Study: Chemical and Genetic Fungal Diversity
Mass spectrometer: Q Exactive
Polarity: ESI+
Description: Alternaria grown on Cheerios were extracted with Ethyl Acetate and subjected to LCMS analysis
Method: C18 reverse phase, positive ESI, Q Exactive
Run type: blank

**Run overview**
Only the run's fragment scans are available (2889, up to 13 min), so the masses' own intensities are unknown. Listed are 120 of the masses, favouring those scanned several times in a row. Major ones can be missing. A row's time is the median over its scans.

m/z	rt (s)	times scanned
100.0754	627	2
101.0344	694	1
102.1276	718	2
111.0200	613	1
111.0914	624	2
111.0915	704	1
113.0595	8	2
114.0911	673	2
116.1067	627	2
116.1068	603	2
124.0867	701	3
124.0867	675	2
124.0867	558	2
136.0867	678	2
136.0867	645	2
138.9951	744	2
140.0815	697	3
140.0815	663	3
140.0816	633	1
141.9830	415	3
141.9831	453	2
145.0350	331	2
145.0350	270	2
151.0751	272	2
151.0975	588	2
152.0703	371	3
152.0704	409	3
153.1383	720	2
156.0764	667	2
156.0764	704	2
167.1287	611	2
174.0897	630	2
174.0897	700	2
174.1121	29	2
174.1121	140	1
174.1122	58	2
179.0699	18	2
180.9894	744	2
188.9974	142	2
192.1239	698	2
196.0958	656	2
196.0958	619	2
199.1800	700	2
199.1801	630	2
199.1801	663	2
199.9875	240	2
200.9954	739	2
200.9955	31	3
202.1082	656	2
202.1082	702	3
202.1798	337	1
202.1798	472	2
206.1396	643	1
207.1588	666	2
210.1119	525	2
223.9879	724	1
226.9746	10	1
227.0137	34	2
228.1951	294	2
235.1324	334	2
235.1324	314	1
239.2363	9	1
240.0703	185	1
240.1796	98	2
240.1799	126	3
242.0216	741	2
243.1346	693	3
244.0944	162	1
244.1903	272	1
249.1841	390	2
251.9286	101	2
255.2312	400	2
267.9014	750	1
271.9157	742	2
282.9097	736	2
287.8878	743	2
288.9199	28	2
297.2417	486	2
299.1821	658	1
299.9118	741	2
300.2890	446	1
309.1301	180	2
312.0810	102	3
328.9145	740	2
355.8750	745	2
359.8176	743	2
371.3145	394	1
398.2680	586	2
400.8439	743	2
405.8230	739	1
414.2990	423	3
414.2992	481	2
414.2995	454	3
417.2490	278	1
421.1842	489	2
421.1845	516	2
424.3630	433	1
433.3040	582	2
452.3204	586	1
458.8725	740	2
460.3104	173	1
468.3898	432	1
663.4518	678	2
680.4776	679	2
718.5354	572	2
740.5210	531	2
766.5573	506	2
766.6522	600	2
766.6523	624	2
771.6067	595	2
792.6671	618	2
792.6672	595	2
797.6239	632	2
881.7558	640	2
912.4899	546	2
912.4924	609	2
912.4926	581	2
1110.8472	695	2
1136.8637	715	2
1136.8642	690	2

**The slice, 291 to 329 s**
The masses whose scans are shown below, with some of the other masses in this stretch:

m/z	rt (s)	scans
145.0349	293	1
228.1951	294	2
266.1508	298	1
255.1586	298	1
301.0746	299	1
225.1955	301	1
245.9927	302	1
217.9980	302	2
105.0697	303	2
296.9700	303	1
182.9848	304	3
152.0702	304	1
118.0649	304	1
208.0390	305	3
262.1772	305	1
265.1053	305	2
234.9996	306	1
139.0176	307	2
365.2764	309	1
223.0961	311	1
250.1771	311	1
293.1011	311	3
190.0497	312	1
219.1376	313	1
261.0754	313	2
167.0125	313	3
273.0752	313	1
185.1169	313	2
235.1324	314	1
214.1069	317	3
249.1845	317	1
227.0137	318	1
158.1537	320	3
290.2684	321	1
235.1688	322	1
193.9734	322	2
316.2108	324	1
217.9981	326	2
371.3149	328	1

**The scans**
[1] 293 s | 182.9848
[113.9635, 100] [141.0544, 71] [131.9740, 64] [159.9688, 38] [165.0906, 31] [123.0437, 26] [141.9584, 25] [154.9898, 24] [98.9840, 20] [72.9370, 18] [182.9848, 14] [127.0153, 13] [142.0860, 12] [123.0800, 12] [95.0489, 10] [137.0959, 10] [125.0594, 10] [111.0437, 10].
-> Reads as iron adduct ion (FeC5H7N2O2+).

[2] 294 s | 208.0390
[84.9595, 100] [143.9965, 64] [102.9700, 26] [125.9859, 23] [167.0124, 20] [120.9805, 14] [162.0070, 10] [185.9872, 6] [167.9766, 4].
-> Reads as calcium adduct ion (CaC7H10N3O2+).

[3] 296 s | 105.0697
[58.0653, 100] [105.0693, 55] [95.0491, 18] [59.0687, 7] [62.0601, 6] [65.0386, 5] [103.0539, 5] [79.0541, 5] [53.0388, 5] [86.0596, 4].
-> Ion formula C8H9+; adduct and structure open.

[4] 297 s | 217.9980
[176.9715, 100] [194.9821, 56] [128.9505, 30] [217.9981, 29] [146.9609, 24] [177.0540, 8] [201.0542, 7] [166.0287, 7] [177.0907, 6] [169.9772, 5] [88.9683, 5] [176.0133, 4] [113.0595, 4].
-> Likely inorganic or metal-containing ion.

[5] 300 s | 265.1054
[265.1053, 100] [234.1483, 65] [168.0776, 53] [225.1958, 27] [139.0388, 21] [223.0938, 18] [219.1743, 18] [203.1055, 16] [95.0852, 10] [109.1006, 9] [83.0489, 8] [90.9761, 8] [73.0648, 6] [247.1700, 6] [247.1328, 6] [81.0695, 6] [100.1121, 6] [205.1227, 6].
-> Ion formula C14H17O5+; adduct and structure open. This scan alone may not settle the call.

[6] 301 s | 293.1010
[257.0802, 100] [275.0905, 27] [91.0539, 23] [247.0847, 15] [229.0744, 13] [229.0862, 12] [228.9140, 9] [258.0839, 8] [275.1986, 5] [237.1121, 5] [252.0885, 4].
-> Precursor loses H2O to 275.0905, 2 H2O to 257.0802, CH2O2 + H2O to 229.0862. Candidate ion formulas, none certain: C15H17O6+, score 0.96. If right, neutral C15H16O6, [M+H]+. Assuming C15H17O6+: peaks explained: 275.0905 C15H15O5+, 257.0802 C15H13O4+, 237.1121 C13H17O4+, 229.0862 C14H13O3+, 91.0539 C7H7+. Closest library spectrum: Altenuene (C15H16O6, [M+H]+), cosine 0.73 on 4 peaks; too weak to name it.

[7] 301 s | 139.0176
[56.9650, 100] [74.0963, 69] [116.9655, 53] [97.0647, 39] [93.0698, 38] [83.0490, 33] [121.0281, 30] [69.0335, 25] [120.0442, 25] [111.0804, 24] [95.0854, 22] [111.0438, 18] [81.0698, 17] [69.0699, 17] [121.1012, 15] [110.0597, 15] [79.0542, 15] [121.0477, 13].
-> Reads as calcium adduct ion (CaC4H7N2O+). This scan alone may not settle the call.

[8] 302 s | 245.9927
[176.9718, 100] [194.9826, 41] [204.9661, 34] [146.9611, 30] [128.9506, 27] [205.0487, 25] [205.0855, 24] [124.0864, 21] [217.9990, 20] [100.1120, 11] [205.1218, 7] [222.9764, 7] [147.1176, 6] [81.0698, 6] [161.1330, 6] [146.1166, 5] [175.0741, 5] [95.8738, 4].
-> Likely inorganic or metal-containing ion.

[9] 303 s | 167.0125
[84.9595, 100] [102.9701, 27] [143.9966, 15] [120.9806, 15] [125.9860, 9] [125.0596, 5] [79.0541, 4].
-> Likely inorganic or metal-containing ion.

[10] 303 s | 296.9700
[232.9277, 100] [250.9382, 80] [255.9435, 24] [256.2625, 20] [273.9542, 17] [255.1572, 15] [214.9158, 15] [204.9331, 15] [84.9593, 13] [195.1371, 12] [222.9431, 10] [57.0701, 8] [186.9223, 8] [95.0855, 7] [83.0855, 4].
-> Likely inorganic or metal-containing ion.

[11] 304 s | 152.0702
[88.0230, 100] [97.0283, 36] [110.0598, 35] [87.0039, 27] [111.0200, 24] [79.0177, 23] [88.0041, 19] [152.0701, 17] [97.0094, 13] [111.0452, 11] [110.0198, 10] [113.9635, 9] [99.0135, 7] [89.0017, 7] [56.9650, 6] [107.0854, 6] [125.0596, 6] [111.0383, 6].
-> C8H10NO2+; most likely C8H9NO2 as [M+H]+. No structure assigned. Some main peaks are unassigned, so the spectrum may be mixed.

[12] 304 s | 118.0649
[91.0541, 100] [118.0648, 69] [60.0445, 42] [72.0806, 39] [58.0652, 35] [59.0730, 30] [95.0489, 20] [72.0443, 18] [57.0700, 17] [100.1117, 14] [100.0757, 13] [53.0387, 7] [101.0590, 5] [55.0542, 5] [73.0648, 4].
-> Ion formula C8H8N+; adduct and structure open.

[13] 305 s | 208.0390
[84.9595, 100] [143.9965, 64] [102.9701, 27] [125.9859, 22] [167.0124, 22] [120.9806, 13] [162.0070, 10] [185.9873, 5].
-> Reads as calcium adduct ion (CaC7H10N3O2+).

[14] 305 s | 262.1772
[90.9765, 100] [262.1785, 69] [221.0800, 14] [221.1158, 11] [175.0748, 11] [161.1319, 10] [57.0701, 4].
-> Ion formula C14H25NNaO2+; adduct and structure open. This ion alone may not settle the call. Some main peaks are unassigned, so the spectrum may be mixed.

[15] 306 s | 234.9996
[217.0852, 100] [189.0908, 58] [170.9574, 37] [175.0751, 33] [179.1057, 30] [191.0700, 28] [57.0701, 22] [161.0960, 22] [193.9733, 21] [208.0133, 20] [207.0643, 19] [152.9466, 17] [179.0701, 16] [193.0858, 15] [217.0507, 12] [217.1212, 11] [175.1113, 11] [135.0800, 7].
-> Unassigned.

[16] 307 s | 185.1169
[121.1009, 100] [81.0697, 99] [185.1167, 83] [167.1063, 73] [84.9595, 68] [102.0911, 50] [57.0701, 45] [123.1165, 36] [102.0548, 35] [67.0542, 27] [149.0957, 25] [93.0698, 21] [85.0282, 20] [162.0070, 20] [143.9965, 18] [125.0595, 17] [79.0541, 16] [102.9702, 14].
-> C10H17O3+; most likely C10H16O3 as [M+H]+. No structure assigned.
Peak assignments:
- 185.1167 = C10H17O3+ (precursor)
- 167.1063 = C10H15O2+ (H2O lost)
- 149.0957 = C10H13O+ (2 H2O lost)
- 125.0595 = C7H9O2+ (C3H8O lost)
- 123.1165 = C9H15+ (CH2O3 lost)
- 121.1009 = C9H13+ (CH2O2 + H2O lost)
- 93.0698 = C7H9+ (C3H8O3 lost)
- 85.0282 = C4H5O2+
- 81.0697 = C6H9+
- 79.0541 = C6H7+
- 67.0542 = C5H7+
- 57.0701 = C4H9+

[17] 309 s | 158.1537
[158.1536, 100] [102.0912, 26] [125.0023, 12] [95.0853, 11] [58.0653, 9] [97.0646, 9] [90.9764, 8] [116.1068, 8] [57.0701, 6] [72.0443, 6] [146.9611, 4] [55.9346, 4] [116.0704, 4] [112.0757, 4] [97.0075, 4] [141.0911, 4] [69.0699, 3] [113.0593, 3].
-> C9H20NO+; most likely C9H19NO as [M+H]+. No structure assigned.
Peak assignments:
- 158.1536 = C9H20NO+ (precursor)
- 116.1068 = C6H14NO+ (C3H6 lost)
- 102.0912 = C5H12NO+ (C4H8 lost)
- 95.0853 = C7H11+
- 72.0443 = C3H6NO+ (C6H14 lost)
- 69.0699 = C5H9+ (C4H11NO lost)
- 58.0653 = C3H8N+
- 57.0701 = C4H9+

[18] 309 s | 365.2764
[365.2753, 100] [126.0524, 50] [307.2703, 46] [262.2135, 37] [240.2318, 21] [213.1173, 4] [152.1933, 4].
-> Lauramidopropyl betaine, CCCCCCCCCCCC(=O)NCCC[N+](C)(C)CC(=O)[O-] or a close isomer (C19H38N2O3, [M+Na]+). Likely class: Carboxylic acids and derivatives.
Peak assignments:
- 365.2753 = C19H38N2NaO3+ (precursor)
- 307.2703 = C17H36N2NaO+ (C2H2O2 lost)
- 262.2135 = C15H29NNaO+
- 240.2318 = C15H30NO+
- 126.0524 = C4H9NNaO2+

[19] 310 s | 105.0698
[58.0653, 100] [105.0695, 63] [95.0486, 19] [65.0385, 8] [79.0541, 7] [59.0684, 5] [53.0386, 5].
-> Ion formula C8H9+; adduct and structure open.

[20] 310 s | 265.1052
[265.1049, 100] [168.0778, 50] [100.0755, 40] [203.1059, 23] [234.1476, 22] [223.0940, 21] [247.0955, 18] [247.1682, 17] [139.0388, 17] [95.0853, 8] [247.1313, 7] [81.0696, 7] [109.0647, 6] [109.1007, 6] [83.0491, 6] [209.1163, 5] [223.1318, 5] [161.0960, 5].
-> Precursor loses H2O to 247.0955, C2H2O to 223.0940. Small ions: 139.0388 C7H7O3+, 109.1007 C8H13+, 109.0647 C7H9O+, 100.0755 C5H10NO+, 95.0853 C7H11+, 83.0491 C5H7O+, 81.0696 C6H9+.

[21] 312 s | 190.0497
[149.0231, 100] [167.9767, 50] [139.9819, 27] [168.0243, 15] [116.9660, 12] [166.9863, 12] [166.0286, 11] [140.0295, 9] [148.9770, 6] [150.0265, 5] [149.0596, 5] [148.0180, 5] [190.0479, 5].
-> Ion formula probably C10H8NO3+. This spectrum alone may not be enough to confirm it. Some main peaks are unassigned, so the spectrum may be mixed.

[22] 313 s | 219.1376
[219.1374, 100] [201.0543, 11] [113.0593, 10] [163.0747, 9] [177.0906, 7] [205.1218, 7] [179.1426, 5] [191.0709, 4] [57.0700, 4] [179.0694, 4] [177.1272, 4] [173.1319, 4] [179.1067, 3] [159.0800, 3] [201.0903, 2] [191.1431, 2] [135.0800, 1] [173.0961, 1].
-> Ion formula C14H19O2+; adduct and structure open.
Peak assignments:
- 219.1374 = C14H19O2+ (precursor)
- 205.1218 = C13H17O2+ (CH2 lost)
- 191.1431 = C13H19O+ (CO lost)
- 179.1067 = C11H15O2+ (C3H4 lost)
- 177.1272 = C12H17O+ (C2H2O lost)
- 177.0906 = C11H13O2+ (C3H6 lost)
- 173.1319 = C13H17+ (CH2O2 lost)
- 173.0961 = C12H13O+ (C2H6O lost)
- 163.0747 = C10H11O2+ (C4H8 lost)
- 159.0800 = C11H11O+ (C3H8O lost)
- 135.0800 = C9H11O+ (C5H8O lost)
- 113.0593 = C6H9O2+
- 57.0700 = C4H9+

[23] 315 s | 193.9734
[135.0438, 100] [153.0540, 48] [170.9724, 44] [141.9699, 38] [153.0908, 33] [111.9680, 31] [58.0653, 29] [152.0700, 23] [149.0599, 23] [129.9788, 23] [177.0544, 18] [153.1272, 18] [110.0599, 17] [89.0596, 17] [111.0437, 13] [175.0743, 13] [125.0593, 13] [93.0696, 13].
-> Not annotated.

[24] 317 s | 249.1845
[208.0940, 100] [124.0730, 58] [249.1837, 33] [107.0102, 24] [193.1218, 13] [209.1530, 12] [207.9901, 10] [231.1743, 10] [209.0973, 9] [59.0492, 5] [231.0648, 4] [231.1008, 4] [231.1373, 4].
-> Ion formula C16H25O2+; adduct and structure open. This scan alone may not settle the call. Some main peaks are unassigned, so the spectrum may be mixed.

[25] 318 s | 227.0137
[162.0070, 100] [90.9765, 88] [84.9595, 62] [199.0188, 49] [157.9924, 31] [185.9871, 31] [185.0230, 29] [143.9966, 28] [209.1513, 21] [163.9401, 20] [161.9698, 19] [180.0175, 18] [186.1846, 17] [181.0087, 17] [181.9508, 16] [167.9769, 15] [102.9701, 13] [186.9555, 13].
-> Precursor loses CO to 199.0188, CH2O2 to 181.0087.

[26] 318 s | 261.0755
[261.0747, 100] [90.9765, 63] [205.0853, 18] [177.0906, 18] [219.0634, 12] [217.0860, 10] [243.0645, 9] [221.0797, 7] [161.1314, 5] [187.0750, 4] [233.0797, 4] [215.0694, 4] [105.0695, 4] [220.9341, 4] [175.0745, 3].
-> Ion formula C14H13O5+; adduct and structure open.

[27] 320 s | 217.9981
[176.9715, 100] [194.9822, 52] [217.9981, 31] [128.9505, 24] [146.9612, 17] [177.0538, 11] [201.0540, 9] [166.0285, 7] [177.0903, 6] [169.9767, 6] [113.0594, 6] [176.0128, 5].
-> Likely inorganic or metal-containing ion.

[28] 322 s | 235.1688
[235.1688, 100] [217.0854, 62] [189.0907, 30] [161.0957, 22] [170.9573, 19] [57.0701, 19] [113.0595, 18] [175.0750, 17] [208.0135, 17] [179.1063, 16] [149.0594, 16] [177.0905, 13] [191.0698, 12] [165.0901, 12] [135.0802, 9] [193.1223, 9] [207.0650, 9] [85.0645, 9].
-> Ion formula C15H23O2+; adduct and structure open. This scan alone may not settle the call.

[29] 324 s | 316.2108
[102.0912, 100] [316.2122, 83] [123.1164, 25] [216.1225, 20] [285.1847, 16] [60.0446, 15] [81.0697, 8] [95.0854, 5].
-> Ion formula probably C16H30NO5+.
Peak assignments:
- 316.2122 = C16H30NO5+ (precursor)
- 216.1225 = C10H18NO4+
- 123.1164 = C9H15+
- 102.0912 = C5H12NO+
- 95.0854 = C7H11+
- 81.0697 = C6H9+
- 60.0446 = C2H6NO+
Possible structures for C16H29NO5 [M+H]+ (probability):
- COC(=O)CCC(=O)OCCN1C(C)(C)CC(O)CC1(C)C (44%)
- other (56%)

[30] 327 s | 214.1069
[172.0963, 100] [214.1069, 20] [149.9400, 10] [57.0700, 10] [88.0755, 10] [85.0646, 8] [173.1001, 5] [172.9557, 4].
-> C10H16NO4+; most likely C10H15NO4 as [M+H]+. No structure assigned.
Peak assignments:
- 214.1069 = C10H16NO4+ (precursor)
- 172.0963 = C8H14NO3+ (C2H2O lost)
- 88.0755 = C4H10NO+
- 85.0646 = C5H9O+
- 57.0700 = C4H9+

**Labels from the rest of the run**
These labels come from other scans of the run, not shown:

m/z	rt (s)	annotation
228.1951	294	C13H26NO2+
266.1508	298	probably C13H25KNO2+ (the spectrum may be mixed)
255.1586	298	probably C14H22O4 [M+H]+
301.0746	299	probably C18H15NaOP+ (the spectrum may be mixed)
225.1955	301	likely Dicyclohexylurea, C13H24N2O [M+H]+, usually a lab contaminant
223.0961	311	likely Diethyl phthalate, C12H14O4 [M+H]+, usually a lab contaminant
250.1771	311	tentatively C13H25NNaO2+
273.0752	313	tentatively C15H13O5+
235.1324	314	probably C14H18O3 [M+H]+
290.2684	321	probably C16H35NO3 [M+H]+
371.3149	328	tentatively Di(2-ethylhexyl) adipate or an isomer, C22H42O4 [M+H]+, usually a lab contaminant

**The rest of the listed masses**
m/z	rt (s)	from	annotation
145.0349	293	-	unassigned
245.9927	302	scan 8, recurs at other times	probably an inorganic or metal-containing ion (perhaps background, or a peak's tail)
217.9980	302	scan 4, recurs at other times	probably an inorganic or metal-containing ion (perhaps background, or a peak's tail)
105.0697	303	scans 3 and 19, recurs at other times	probably C8H9+ (perhaps background, or a peak's tail)
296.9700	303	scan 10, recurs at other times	probably an inorganic or metal-containing ion (perhaps background, or a peak's tail)
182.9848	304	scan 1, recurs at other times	probably an iron adduct ion (perhaps background, or a peak's tail)
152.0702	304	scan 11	probably C8H9NO2 [M+H]+ (the spectrum may be mixed)
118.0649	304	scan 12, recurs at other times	probably C8H8N+ (perhaps background, or a peak's tail)
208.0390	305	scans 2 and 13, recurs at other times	probably a calcium adduct ion (perhaps background, or a peak's tail)
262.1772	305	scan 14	probably C14H25NNaO2+ (the spectrum may be mixed)
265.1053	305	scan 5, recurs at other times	probably C14H17O5+ (perhaps background, or a peak's tail)
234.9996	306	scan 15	unassigned
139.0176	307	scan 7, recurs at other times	probably a calcium adduct ion (perhaps background, or a peak's tail)
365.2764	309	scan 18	Lauramidopropyl betaine or an isomer, C19H38N2O3 [M+Na]+, usually a lab contaminant
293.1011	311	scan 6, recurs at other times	unassigned (perhaps background, or a peak's tail)
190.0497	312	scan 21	tentatively C10H8NO3+ (the spectrum may be mixed)
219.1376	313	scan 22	C14H19O2+
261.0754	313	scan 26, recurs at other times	probably C14H13O5+ (perhaps background, or a peak's tail)
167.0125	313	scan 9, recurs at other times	probably an inorganic or metal-containing ion (perhaps background, or a peak's tail)
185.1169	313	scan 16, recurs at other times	probably C10H16O3 [M+H]+ (perhaps background, or a peak's tail)
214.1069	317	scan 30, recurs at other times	probably C10H15NO4 [M+H]+ (perhaps background, or a peak's tail)
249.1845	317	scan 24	probably C16H25O2+ (the spectrum may be mixed)
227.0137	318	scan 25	unassigned
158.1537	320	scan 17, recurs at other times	probably C9H19NO [M+H]+ (perhaps background, or a peak's tail)
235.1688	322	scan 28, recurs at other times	probably C15H23O2+ (perhaps background, or a peak's tail)
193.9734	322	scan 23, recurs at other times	unassigned (perhaps background, or a peak's tail)
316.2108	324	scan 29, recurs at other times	tentatively C16H30NO5+ (perhaps background, or a peak's tail)
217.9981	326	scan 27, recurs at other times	probably an inorganic or metal-containing ion (perhaps background, or a peak's tail)